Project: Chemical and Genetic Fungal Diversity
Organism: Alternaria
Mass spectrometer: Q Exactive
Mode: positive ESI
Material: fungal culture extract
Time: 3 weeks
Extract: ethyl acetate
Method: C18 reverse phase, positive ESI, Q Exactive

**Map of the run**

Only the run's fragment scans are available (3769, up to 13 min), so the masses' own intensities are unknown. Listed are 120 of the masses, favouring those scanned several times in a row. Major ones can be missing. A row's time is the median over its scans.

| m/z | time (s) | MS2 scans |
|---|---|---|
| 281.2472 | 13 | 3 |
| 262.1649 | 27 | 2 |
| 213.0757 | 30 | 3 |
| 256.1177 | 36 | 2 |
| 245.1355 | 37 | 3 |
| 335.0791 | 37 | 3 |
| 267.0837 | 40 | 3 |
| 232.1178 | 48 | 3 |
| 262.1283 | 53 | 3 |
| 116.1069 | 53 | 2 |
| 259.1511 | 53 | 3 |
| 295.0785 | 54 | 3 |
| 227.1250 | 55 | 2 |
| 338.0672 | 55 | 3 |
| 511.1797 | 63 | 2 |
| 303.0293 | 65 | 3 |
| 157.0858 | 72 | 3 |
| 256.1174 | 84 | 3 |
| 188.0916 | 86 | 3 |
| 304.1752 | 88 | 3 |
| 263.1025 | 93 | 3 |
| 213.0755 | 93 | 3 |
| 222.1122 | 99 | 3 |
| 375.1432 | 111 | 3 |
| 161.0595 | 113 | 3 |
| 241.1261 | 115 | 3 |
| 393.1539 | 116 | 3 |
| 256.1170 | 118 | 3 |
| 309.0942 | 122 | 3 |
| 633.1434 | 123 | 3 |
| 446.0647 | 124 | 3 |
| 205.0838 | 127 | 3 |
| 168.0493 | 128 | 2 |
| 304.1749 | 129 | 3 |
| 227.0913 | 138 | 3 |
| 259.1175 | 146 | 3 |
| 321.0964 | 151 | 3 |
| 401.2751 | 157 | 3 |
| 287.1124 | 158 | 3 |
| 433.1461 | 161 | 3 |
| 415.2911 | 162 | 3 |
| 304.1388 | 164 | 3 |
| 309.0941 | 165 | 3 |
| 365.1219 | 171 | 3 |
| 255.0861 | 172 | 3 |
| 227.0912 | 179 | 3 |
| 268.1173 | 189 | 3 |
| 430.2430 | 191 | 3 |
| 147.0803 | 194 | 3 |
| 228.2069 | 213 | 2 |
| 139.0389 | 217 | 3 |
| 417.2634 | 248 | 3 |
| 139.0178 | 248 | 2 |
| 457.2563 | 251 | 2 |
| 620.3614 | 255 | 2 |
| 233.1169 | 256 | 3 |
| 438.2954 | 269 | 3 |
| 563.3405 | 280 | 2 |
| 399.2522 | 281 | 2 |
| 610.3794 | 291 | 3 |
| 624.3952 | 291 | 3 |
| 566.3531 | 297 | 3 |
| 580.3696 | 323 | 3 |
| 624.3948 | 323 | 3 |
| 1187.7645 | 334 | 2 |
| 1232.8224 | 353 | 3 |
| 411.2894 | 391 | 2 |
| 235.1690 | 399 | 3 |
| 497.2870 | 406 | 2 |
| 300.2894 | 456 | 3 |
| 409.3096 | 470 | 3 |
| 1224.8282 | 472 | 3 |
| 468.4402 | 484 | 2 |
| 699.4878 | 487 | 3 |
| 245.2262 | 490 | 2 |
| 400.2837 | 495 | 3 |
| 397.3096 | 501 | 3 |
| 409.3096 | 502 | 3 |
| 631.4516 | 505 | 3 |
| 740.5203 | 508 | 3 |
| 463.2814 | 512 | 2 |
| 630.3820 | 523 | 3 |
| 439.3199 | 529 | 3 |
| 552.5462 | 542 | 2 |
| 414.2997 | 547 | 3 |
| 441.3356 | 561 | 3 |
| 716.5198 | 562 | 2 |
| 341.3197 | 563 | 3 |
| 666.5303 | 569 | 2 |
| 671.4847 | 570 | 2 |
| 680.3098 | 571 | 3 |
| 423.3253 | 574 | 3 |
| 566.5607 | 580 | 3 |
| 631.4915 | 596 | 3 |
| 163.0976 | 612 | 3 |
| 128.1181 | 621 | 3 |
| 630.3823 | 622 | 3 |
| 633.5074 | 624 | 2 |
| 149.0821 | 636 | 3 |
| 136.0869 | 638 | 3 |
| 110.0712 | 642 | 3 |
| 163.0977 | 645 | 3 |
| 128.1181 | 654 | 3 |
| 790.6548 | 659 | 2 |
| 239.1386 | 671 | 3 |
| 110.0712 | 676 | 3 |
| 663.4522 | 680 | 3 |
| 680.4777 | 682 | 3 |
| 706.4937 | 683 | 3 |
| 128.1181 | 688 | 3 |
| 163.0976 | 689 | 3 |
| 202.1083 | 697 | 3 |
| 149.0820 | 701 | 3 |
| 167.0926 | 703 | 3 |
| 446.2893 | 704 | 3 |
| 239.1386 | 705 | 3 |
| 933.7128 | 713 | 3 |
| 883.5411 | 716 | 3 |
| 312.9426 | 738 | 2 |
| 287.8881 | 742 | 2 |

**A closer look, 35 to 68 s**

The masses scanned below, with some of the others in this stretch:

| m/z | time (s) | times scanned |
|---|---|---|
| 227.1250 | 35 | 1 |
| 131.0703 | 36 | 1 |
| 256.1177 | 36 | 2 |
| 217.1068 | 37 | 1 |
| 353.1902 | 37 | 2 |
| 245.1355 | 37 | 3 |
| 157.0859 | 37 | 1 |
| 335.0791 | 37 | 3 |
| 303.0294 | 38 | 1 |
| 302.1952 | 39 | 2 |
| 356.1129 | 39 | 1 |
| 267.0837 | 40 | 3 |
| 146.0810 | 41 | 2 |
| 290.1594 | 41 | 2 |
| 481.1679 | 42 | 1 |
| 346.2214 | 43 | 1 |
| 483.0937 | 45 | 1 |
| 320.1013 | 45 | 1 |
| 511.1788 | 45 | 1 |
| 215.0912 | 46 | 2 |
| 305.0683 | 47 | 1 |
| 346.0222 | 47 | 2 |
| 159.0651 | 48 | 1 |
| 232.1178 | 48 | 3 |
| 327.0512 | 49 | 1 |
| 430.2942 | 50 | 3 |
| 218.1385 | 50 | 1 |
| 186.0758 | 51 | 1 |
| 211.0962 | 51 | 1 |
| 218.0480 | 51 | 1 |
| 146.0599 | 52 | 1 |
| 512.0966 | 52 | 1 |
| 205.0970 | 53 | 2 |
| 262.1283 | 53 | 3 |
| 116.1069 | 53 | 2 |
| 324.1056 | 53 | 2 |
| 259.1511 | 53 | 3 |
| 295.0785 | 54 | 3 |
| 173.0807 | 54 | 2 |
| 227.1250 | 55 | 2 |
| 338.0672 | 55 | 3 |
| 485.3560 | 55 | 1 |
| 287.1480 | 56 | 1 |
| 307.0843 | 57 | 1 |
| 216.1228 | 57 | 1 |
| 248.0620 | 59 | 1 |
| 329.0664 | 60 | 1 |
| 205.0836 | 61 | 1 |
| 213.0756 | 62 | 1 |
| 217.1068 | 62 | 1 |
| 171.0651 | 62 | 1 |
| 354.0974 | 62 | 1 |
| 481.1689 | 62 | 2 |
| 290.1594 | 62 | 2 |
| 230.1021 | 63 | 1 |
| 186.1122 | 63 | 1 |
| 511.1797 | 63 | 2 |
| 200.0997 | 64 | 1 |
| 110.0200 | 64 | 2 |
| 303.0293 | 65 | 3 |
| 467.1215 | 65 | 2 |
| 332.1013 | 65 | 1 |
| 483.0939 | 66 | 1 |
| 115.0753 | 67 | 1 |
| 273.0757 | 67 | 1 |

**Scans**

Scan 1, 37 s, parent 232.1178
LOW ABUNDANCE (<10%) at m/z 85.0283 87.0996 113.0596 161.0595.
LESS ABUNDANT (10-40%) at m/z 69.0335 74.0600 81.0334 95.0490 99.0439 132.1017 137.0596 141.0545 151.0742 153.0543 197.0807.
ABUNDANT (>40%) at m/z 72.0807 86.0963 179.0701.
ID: Composition C10H18NO5+; not identified further.
Annotated peaks: 69.0335 C4H5O+; 81.0334 C5H5O+; 85.0283 C4H5O2+; 95.0490 C6H7O+; 99.0439 C5H7O2+; 113.0596 C6H9O2+; 137.0596 C8H9O2+; 141.0545 C7H9O3+; 153.0543 C8H9O3+; 161.0595 C10H9O2+; 179.0701 C10H11O3+; 197.0807 C10H13O4+

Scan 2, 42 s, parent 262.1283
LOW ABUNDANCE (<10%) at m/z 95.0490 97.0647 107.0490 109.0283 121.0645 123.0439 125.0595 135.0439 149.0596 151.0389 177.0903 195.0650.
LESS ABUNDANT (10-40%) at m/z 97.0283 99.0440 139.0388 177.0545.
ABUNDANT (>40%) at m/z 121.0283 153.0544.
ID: Likely formula C11H16O6 ([M+NH4]+, ion C11H20NO6+).
Annotated peaks: 95.0490 C6H7O+; 97.0283 C5H5O2+; 97.0647 C6H9O+; 99.0440 C5H7O2+; 107.0490 C7H7O+; 109.0283 C6H5O2+; 121.0283 C7H5O2+; 121.0645 C8H9O+; 123.0439 C7H7O2+; 125.0595 C7H9O2+; 135.0439 C8H7O2+; 139.0388 C7H7O3+; 149.0596 C9H9O2+; 151.0389 C8H7O3+; 153.0544 C8H9O3+; 177.0545 C10H9O3+; 195.0650 C10H11O4+

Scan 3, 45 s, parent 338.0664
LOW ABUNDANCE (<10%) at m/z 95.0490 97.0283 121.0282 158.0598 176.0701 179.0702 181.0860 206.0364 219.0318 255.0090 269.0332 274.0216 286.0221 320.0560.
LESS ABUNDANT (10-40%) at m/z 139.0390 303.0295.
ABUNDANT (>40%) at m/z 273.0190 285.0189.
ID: Likely formula C12H14Cl2N2O4 ([M+NH4]+, ion C12H18Cl2N3O4+). Likely class: Benzene and substituted derivatives.
Structure candidates for C12H14Cl2N2O4 [M+NH4]+, most likely first: NC(=O)c1ccc(C(O)C(CO)NC(=O)C(Cl)Cl)cc1, p=18%; O=CNc1ccc(C(O)C(CO)NC(=O)C(Cl)Cl)cc1 (in silico), p=12%; none of these, p=70%
Annotated peaks: 95.0490 C6H7O+; 97.0283 C5H5O2+; 121.0282 C7H5O2+; 139.0390 C7H7O3+; 158.0598 C10H8NO+; 176.0701 C10H10NO2+; 179.0702 C10H11O3+; 181.0860 C10H13O3+; 206.0364 C11H9ClNO+; 219.0318 C11H8ClN2O+; 255.0090 C11H9Cl2N2O+; 269.0332 C10H15Cl2O4+; 273.0190 C11H11Cl2N2O2+; 285.0189 C12H11Cl2N2O2+; 303.0295 C12H13Cl2N2O3+; 320.0560 C12H16Cl2N3O3+

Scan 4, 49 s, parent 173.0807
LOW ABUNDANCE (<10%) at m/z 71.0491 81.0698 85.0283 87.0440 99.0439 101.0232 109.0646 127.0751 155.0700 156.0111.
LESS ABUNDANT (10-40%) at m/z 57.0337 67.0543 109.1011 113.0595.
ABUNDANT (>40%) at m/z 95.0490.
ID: Composition C8H13O4+; not identified further.
Annotated peaks: 57.0337 C3H5O+; 67.0543 C5H7+; 71.0491 C4H7O+; 81.0698 C6H9+; 85.0283 C4H5O2+; 87.0440 C4H7O2+; 95.0490 C6H7O+; 99.0439 C5H7O2+; 101.0232 C4H5O3+; 109.0646 C7H9O+; 113.0595 C6H9O2+; 127.0751 C7H11O2+; 155.0700 C8H11O3+

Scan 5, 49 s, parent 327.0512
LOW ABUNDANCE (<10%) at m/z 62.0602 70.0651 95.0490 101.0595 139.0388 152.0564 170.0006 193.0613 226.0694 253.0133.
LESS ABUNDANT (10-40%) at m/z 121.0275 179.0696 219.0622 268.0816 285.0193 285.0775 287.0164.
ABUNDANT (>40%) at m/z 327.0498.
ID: Fragments with one fitting formula: 139.0388 C7H7O3+, 101.0595 C5H9O2+, 95.0490 C6H7O+, 70.0651 C4H8N+, 62.0602 C2H8NO+. Commonly read as 70.0651 (proline immonium), though other structures fit.

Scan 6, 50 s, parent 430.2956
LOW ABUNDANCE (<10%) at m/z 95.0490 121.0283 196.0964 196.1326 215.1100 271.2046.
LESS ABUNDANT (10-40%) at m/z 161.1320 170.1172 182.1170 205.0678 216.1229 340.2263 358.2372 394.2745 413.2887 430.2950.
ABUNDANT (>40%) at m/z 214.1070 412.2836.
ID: [M+H]+ of C26H39NO4; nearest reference CCC(C)c1c(O)c(C(=O)C2C3C(C)CC(C)CC3C=CC2C2(C)OC2C)c(O)n1C, or a close isomer.
Annotated peaks: 161.1320 C12H17+; 170.1172 C9H16NO2+; 182.1170 C10H16NO2+; 196.0964 C10H14NO3+; 196.1326 C11H18NO2+; 214.1070 C10H16NO4+; 340.2263 C22H30NO2+; 358.2372 C22H32NO3+; 394.2745 C26H36NO2+; 412.2836 C26H38NO3+; 430.2950 precursor

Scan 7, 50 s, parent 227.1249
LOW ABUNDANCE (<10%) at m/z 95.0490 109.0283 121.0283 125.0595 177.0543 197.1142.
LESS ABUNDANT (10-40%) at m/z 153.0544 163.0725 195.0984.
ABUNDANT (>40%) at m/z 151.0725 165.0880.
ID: Tentative composition C8H15N6O2+. Another ion of the same compound would help confirm this.
Annotated peaks: 163.0725 C6H7N6+; 165.0880 C6H9N6+; 195.0984 C7H11N6O+; 197.1142 C7H13N6O+

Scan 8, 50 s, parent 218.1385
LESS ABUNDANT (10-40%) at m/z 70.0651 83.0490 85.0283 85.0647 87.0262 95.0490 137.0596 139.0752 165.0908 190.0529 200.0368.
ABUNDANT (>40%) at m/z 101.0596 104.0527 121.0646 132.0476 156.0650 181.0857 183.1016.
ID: Composition C10H20NO4+; not identified further.
Annotated peaks: 83.0490 C5H7O+; 85.0283 C4H5O2+; 85.0647 C5H9O+; 95.0490 C6H7O+; 101.0596 C5H9O2+; 121.0646 C8H9O+; 137.0596 C8H9O2+; 139.0752 C8H11O2+; 156.0650 C7H10NO3+; 165.0908 C10H13O2+; 183.1016 C10H15O3+

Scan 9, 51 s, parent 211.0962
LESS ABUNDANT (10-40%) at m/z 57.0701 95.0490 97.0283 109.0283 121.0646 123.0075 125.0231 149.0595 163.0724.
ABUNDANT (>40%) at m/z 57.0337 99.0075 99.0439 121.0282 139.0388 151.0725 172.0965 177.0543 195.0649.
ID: Likely formula C11H14O4 ([M+H]+, ion C11H15O4+).
Structure candidates for C11H14O4 [M+H]+, most likely first: Sinapyl alcohol, COc1cc(C=CCO)cc(OC)c1O, p=16%; none of these, p=84%
Annotated peaks: 57.0337 C3H5O+; 57.0701 C4H9+; 95.0490 C6H7O+; 97.0283 C5H5O2+; 99.0075 C4H3O3+; 99.0439 C5H7O2+; 109.0283 C6H5O2+; 121.0282 C7H5O2+; 121.0646 C8H9O+; 125.0231 C6H5O3+; 139.0388 C7H7O3+; 149.0595 C9H9O2+; 177.0543 C10H9O3+; 195.0649 C10H11O4+

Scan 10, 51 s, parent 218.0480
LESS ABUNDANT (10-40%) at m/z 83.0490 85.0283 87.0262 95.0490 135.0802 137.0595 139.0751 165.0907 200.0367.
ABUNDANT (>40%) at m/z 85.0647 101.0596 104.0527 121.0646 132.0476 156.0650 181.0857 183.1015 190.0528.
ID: Likely formula C8H11NO4S ([M+H]+, ion C8H12NO4S+).
Annotated peaks: 83.0490 C5H7O+; 85.0283 C4H5O2+; 85.0647 C5H9O+; 87.0262 C4H7S+; 95.0490 C6H7O+; 101.0596 C5H9O2+; 104.0527 C4H10NS+; 121.0646 C8H9O+; 132.0476 C5H10NOS+; 137.0595 C8H9O2+; 139.0751 C8H11O2+; 156.0650 C7H10NO3+; 190.0528 C7H12NO3S+; 200.0367 C8H10NO3S+

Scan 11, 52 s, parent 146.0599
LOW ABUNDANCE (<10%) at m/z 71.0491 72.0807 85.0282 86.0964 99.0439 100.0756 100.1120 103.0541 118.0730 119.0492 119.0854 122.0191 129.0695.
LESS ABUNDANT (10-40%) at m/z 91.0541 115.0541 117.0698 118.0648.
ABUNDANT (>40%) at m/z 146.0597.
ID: Composition C9H8NO+; not identified further.

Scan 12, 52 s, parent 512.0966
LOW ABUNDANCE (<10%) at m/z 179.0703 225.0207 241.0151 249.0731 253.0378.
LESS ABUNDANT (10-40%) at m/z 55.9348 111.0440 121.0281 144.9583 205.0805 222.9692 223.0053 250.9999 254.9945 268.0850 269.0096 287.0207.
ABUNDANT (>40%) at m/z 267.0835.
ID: Candidate ion formulas, none certain: C20H22N3O11S+ 0.08. Fragments with one fitting formula: 111.0440 C6H7O2+.

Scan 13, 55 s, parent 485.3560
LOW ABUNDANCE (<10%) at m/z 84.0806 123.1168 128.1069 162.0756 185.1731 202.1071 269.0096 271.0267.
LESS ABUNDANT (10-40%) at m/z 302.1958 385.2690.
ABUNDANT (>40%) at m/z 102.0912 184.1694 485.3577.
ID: Likely formula C26H48N2O6 ([M+H]+, ion C26H49N2O6+).
Structure candidates for C26H48N2O6 [M+H]+, most likely first: CC1(C)CC(OC(=O)CCC(=O)OC2CC(C)(C)N(CCO)C(C)(C)C2)CC(C)(C)N1CCO, p=49%; CCON1C(C)(C)CC(OC(=O)CCC(=O)OC2CC(C)(C)N(OCC)C(C)(C)C2)CC1(C)C, p=5%; none of these, p=46%
Annotated peaks: 84.0806 C5H10N+; 102.0912 C5H12NO+; 123.1168 C9H15+; 128.1069 C7H14NO+; 162.0756 C6H12NO4+; 184.1694 C11H22NO+; 202.1071 C9H16NO4+; 302.1958 C15H28NO5+; 385.2690 C20H37N2O5+; 485.3577 precursor

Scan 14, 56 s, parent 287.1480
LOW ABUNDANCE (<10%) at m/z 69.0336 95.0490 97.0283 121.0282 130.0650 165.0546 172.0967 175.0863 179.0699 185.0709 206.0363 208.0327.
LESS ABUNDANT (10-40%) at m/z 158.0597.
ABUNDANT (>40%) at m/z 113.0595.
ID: [M+H]+ of C14H22O6; best candidate, uncertain: C=C(C)C(=O)OCCOCCOCCOC(=O)C(=C)C.
Structure candidates for C14H22O6 [M+H]+, most likely first: C=C(C)C(=O)OCCOCCOCCOC(=O)C(=C)C, p=67%; none of these, p=33%
Annotated peaks: 69.0336 C4H5O+; 95.0490 C6H7O+; 97.0283 C5H5O2+; 113.0595 C6H9O2+; 121.0282 C7H5O2+

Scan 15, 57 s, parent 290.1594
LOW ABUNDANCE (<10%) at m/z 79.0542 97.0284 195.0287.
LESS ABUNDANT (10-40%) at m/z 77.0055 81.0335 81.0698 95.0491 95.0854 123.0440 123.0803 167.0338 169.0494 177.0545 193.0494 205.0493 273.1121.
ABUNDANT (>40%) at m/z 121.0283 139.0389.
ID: Likely formula C13H20O6 ([M+NH4]+, ion C13H24NO6+). This scan alone may not settle the call.
Annotated peaks: 79.0542 C6H7+; 81.0335 C5H5O+; 81.0698 C6H9+; 95.0491 C6H7O+; 95.0854 C7H11+; 97.0284 C5H5O2+; 121.0283 C7H5O2+; 123.0440 C7H7O2+; 123.0803 C8H11O+; 139.0389 C7H7O3+; 177.0545 C10H9O3+

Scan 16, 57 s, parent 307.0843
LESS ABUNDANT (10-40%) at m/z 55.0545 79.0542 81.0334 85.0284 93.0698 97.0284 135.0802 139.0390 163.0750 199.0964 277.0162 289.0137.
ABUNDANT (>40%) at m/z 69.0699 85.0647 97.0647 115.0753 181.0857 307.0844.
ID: Candidate ion formulas, none certain: C12H19O7S+ 0.84. The first would be C12H18O7S as [M+H]+. If C12H19O7S+: assigned ions: 199.0964 C10H15O4+, 181.0857 C10H13O3+, 163.0750 C10H11O2+, 139.0390 C7H7O3+, 135.0802 C9H11O+, 115.0753 C6H11O2+, 97.0647 C6H9O+, 97.0284 C5H5O2+, 93.0698 C7H9+, 85.0647 C5H9O+, 85.0284 C4H5O2+, 81.0334 C5H5O+, 79.0542 C6H7+, 69.0699 C5H9+, 55.0545 C4H7+.

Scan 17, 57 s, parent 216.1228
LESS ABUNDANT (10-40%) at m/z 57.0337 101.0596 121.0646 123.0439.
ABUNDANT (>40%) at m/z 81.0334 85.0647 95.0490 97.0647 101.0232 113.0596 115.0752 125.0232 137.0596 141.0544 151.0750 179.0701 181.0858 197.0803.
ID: Likely formula C10H14O4 ([M+NH4]+, ion C10H18NO4+).
Annotated peaks: 57.0337 C3H5O+; 81.0334 C5H5O+; 85.0647 C5H9O+; 95.0490 C6H7O+; 97.0647 C6H9O+; 101.0232 C4H5O3+; 101.0596 C5H9O2+; 113.0596 C6H9O2+; 115.0752 C6H11O2+; 121.0646 C8H9O+; 123.0439 C7H7O2+; 137.0596 C8H9O2+; 141.0544 C7H9O3+; 151.0750 C9H11O2+; 181.0858 C10H13O3+

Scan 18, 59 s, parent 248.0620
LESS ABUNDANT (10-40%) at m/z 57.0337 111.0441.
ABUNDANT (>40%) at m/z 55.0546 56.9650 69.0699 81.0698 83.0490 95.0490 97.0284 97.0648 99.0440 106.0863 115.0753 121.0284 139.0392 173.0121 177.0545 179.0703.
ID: Not annotated.

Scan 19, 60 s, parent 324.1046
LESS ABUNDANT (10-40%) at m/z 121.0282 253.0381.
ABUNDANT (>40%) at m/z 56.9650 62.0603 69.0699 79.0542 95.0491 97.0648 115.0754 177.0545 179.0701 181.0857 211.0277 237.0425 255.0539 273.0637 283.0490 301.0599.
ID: Tentative composition C13H19NNaO7+. Another ion of the same compound would help confirm this.
Annotated peaks: 62.0603 C2H8NO+; 69.0699 C5H9+; 79.0542 C6H7+; 95.0491 C6H7O+; 97.0648 C6H9O+; 115.0754 C6H11O2+; 121.0282 C7H5O2+; 177.0545 C10H9O3+; 179.0701 C10H11O3+; 181.0857 C10H13O3+

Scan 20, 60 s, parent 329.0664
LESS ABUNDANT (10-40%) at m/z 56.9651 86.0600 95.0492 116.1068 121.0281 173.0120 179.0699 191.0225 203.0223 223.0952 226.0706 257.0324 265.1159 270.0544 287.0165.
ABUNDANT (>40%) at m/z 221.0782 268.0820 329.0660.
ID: Fragments with one fitting formula: 116.1068 C6H14NO+, 95.0492 C6H7O+, 86.0600 C4H8NO+.

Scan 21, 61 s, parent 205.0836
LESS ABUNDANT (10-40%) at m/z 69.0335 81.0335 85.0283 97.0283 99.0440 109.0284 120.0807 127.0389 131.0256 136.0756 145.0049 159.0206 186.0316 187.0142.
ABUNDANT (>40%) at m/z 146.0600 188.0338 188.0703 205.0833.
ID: Fragments with one fitting formula: 136.0756 C8H10NO+, 127.0389 C6H7O3+, 109.0284 C6H5O2+, 99.0440 C5H7O2+, 97.0283 C5H5O2+, 85.0283 C4H5O2+, 81.0335 C5H5O+, 69.0335 C4H5O+. Commonly read as 136.0756 (tyrosine immonium), though other structures fit.

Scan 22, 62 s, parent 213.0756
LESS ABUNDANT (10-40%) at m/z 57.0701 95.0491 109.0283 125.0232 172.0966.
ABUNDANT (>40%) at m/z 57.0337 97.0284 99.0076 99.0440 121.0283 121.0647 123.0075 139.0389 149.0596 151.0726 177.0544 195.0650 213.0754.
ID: Composition C10H13O5+; not identified further.
Annotated peaks: 57.0337 C3H5O+; 57.0701 C4H9+; 95.0491 C6H7O+; 97.0284 C5H5O2+; 99.0076 C4H3O3+; 99.0440 C5H7O2+; 109.0283 C6H5O2+; 121.0283 C7H5O2+; 121.0647 C8H9O+; 125.0232 C6H5O3+; 139.0389 C7H7O3+; 149.0596 C9H9O2+; 177.0544 C10H9O3+; 195.0650 C10H11O4+; 213.0754 precursor

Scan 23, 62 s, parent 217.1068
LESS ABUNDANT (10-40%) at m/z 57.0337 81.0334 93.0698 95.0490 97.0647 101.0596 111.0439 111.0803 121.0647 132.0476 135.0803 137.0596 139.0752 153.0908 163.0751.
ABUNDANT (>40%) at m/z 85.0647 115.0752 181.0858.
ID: Composition C10H17O5+; not identified further.
Annotated peaks: 57.0337 C3H5O+; 81.0334 C5H5O+; 85.0647 C5H9O+; 93.0698 C7H9+; 95.0490 C6H7O+; 97.0647 C6H9O+; 101.0596 C5H9O2+; 111.0439 C6H7O2+; 111.0803 C7H11O+; 115.0752 C6H11O2+; 121.0647 C8H9O+; 135.0803 C9H11O+; 137.0596 C8H9O2+; 139.0752 C8H11O2+; 153.0908 C9H13O2+; 163.0751 C10H11O2+; 181.0858 C10H13O3+

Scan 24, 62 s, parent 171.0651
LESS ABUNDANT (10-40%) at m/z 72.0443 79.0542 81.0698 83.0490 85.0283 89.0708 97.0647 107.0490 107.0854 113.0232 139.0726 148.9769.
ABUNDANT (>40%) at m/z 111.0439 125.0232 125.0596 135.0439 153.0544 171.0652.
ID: Likely formula C8H10O4 ([M+H]+, ion C8H11O4+).
Annotated peaks: 79.0542 C6H7+; 81.0698 C6H9+; 83.0490 C5H7O+; 85.0283 C4H5O2+; 97.0647 C6H9O+; 107.0490 C7H7O+; 111.0439 C6H7O2+; 113.0232 C5H5O3+; 125.0232 C6H5O3+; 125.0596 C7H9O2+; 135.0439 C8H7O2+; 153.0544 C8H9O3+; 171.0652 precursor

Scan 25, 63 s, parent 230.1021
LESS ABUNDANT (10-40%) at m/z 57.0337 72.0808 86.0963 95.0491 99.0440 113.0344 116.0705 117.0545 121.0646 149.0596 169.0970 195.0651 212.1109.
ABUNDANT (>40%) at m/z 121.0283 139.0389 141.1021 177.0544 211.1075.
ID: Composition C10H16NO5+; not identified further.
Annotated peaks: 57.0337 C3H5O+; 95.0491 C6H7O+; 99.0440 C5H7O2+; 117.0545 C5H9O3+; 121.0283 C7H5O2+; 121.0646 C8H9O+; 139.0389 C7H7O3+; 149.0596 C9H9O2+; 177.0544 C10H9O3+; 195.0651 C10H11O4+

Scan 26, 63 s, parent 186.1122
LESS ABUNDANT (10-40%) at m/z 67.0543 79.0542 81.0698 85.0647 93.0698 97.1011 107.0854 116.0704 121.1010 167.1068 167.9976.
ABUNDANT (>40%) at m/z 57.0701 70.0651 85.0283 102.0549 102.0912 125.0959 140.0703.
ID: Likely formula C9H15NO3 ([M+H]+, ion C9H16NO3+).
Annotated peaks: 57.0701 C4H9+; 67.0543 C5H7+; 70.0651 C4H8N+; 79.0542 C6H7+; 81.0698 C6H9+; 85.0283 C4H5O2+; 85.0647 C5H9O+; 93.0698 C7H9+; 97.1011 C7H13+; 102.0549 C4H8NO2+; 102.0912 C5H12NO+; 107.0854 C8H11+; 116.0704 C5H10NO2+; 125.0959 C8H13O+; 140.0703 C7H10NO2+

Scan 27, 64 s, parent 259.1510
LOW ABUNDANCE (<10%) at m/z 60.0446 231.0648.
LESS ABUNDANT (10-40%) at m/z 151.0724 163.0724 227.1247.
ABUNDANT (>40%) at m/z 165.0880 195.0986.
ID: Likely formula C9H18N6O3 ([M+H]+, ion C9H19N6O3+). Likely class: Triazines.
Structure candidates for C9H18N6O3 [M+H]+, most likely first: COCNc1nc(NCOC)nc(NCOC)n1, p=45%; COCNc1nc(N)nc(N(COC)COC)n1, p=24%; none of these, p=31%
Annotated peaks: 60.0446 C2H6NO+; 163.0724 C6H7N6+; 165.0880 C6H9N6+; 195.0986 C7H11N6O+; 227.1247 C8H15N6O2+

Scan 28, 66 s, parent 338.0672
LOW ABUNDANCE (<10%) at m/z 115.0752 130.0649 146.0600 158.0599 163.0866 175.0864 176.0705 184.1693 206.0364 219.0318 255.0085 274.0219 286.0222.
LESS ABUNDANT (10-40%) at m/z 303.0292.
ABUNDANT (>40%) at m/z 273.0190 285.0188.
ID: Likely formula C12H14Cl2N2O4 ([M+NH4]+, ion C12H18Cl2N3O4+). Likely class: Benzene and substituted derivatives.
Structure candidates for C12H14Cl2N2O4 [M+NH4]+, most likely first: NC(=O)c1ccc(C(O)C(CO)NC(=O)C(Cl)Cl)cc1, p=18%; O=CNc1ccc(C(O)C(CO)NC(=O)C(Cl)Cl)cc1 (in silico), p=12%; none of these, p=70%
Annotated peaks: 115.0752 C6H11O2+; 130.0649 C9H8N+; 146.0600 C9H8NO+; 158.0599 C10H8NO+; 163.0866 C9H11N2O+; 175.0864 C10H11N2O+; 176.0705 C10H10NO2+; 206.0364 C11H9ClNO+; 219.0318 C11H8ClN2O+; 255.0085 C11H9Cl2N2O+; 273.0190 C11H11Cl2N2O2+; 285.0188 C12H11Cl2N2O2+; 303.0292 C12H13Cl2N2O3+

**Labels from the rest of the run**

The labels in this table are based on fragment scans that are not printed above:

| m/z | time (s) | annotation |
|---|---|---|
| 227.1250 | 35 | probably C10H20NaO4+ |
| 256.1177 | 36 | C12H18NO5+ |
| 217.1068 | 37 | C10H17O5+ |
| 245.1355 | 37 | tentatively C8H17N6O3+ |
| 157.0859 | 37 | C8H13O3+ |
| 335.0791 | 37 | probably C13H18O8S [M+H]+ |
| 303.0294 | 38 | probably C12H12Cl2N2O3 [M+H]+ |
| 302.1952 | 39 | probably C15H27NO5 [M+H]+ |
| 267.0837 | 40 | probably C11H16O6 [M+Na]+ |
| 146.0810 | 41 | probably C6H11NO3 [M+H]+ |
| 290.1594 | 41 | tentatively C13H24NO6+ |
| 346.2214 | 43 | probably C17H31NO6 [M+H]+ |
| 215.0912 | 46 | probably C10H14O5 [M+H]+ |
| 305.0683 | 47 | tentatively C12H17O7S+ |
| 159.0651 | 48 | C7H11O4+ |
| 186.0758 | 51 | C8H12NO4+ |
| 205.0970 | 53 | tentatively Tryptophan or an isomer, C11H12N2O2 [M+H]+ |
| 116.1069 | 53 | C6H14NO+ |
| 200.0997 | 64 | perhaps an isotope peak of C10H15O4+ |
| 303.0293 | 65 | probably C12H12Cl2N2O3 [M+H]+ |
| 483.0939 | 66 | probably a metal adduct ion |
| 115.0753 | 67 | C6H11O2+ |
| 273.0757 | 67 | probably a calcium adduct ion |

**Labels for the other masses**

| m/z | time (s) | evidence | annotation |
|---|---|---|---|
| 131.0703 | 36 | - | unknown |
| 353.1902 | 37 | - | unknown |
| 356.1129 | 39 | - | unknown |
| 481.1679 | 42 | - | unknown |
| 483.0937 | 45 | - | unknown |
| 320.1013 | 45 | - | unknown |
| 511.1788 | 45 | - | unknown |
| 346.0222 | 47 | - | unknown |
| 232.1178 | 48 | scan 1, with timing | probably [M+NH4]+ of the molecule that gives 215.0912 (C10H14O5) |
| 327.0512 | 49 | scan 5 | unknown |
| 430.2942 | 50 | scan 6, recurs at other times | tentatively CCC(C)c1c(O)c(C(=O)C2C3C(C)CC(C)CC3C=CC2C2(C)OC2C)c(O)n1C or an isomer, C26H39NO4 [M+H]+ (perhaps background, or a peak's tail) |
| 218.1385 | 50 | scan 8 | C10H20NO4+ |
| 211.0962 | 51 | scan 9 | probably C11H14O4 [M+H]+ |
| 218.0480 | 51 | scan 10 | probably C8H11NO4S [M+H]+ |
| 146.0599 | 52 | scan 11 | probably C9H8NO+ |
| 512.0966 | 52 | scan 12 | unknown |
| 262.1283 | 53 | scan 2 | probably C11H16O6 [M+NH4]+ |
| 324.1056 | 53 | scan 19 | tentatively C13H19NNaO7+ |
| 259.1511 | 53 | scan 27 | probably C9H18N6O3 [M+H]+ |
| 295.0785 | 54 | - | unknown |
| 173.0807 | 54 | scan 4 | C8H13O4+ |
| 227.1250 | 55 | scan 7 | tentatively C8H15N6O2+ |
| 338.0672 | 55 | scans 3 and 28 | probably C12H14Cl2N2O4 [M+NH4]+ |
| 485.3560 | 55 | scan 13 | probably C26H48N2O6 [M+H]+ |
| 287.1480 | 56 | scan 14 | tentatively C=C(C)C(=O)OCCOCCOCCOC(=O)C(=C)C, C14H22O6 [M+H]+, usually a lab contaminant |
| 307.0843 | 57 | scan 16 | unknown |
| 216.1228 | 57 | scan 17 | probably C10H14O4 [M+NH4]+ |
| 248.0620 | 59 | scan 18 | unknown |
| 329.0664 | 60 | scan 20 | unknown |
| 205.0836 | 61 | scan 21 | unknown |
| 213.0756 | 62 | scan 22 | C10H13O5+ |
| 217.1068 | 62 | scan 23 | C10H17O5+ |
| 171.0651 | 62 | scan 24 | probably C8H10O4 [M+H]+ |
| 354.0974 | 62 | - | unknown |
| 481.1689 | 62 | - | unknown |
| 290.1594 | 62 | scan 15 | probably C13H20O6 [M+NH4]+ |
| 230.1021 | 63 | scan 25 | C10H16NO5+ |
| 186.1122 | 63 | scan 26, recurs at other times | probably C9H15NO3 [M+H]+ (perhaps background, or a peak's tail) |
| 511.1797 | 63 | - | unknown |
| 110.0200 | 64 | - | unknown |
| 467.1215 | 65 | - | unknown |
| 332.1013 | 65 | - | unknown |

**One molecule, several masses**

- At 46 s, 2 masses probably come from one molecule, C10H14O5: 215.0912 [M+H]+ and 232.1178 [M+NH4]+.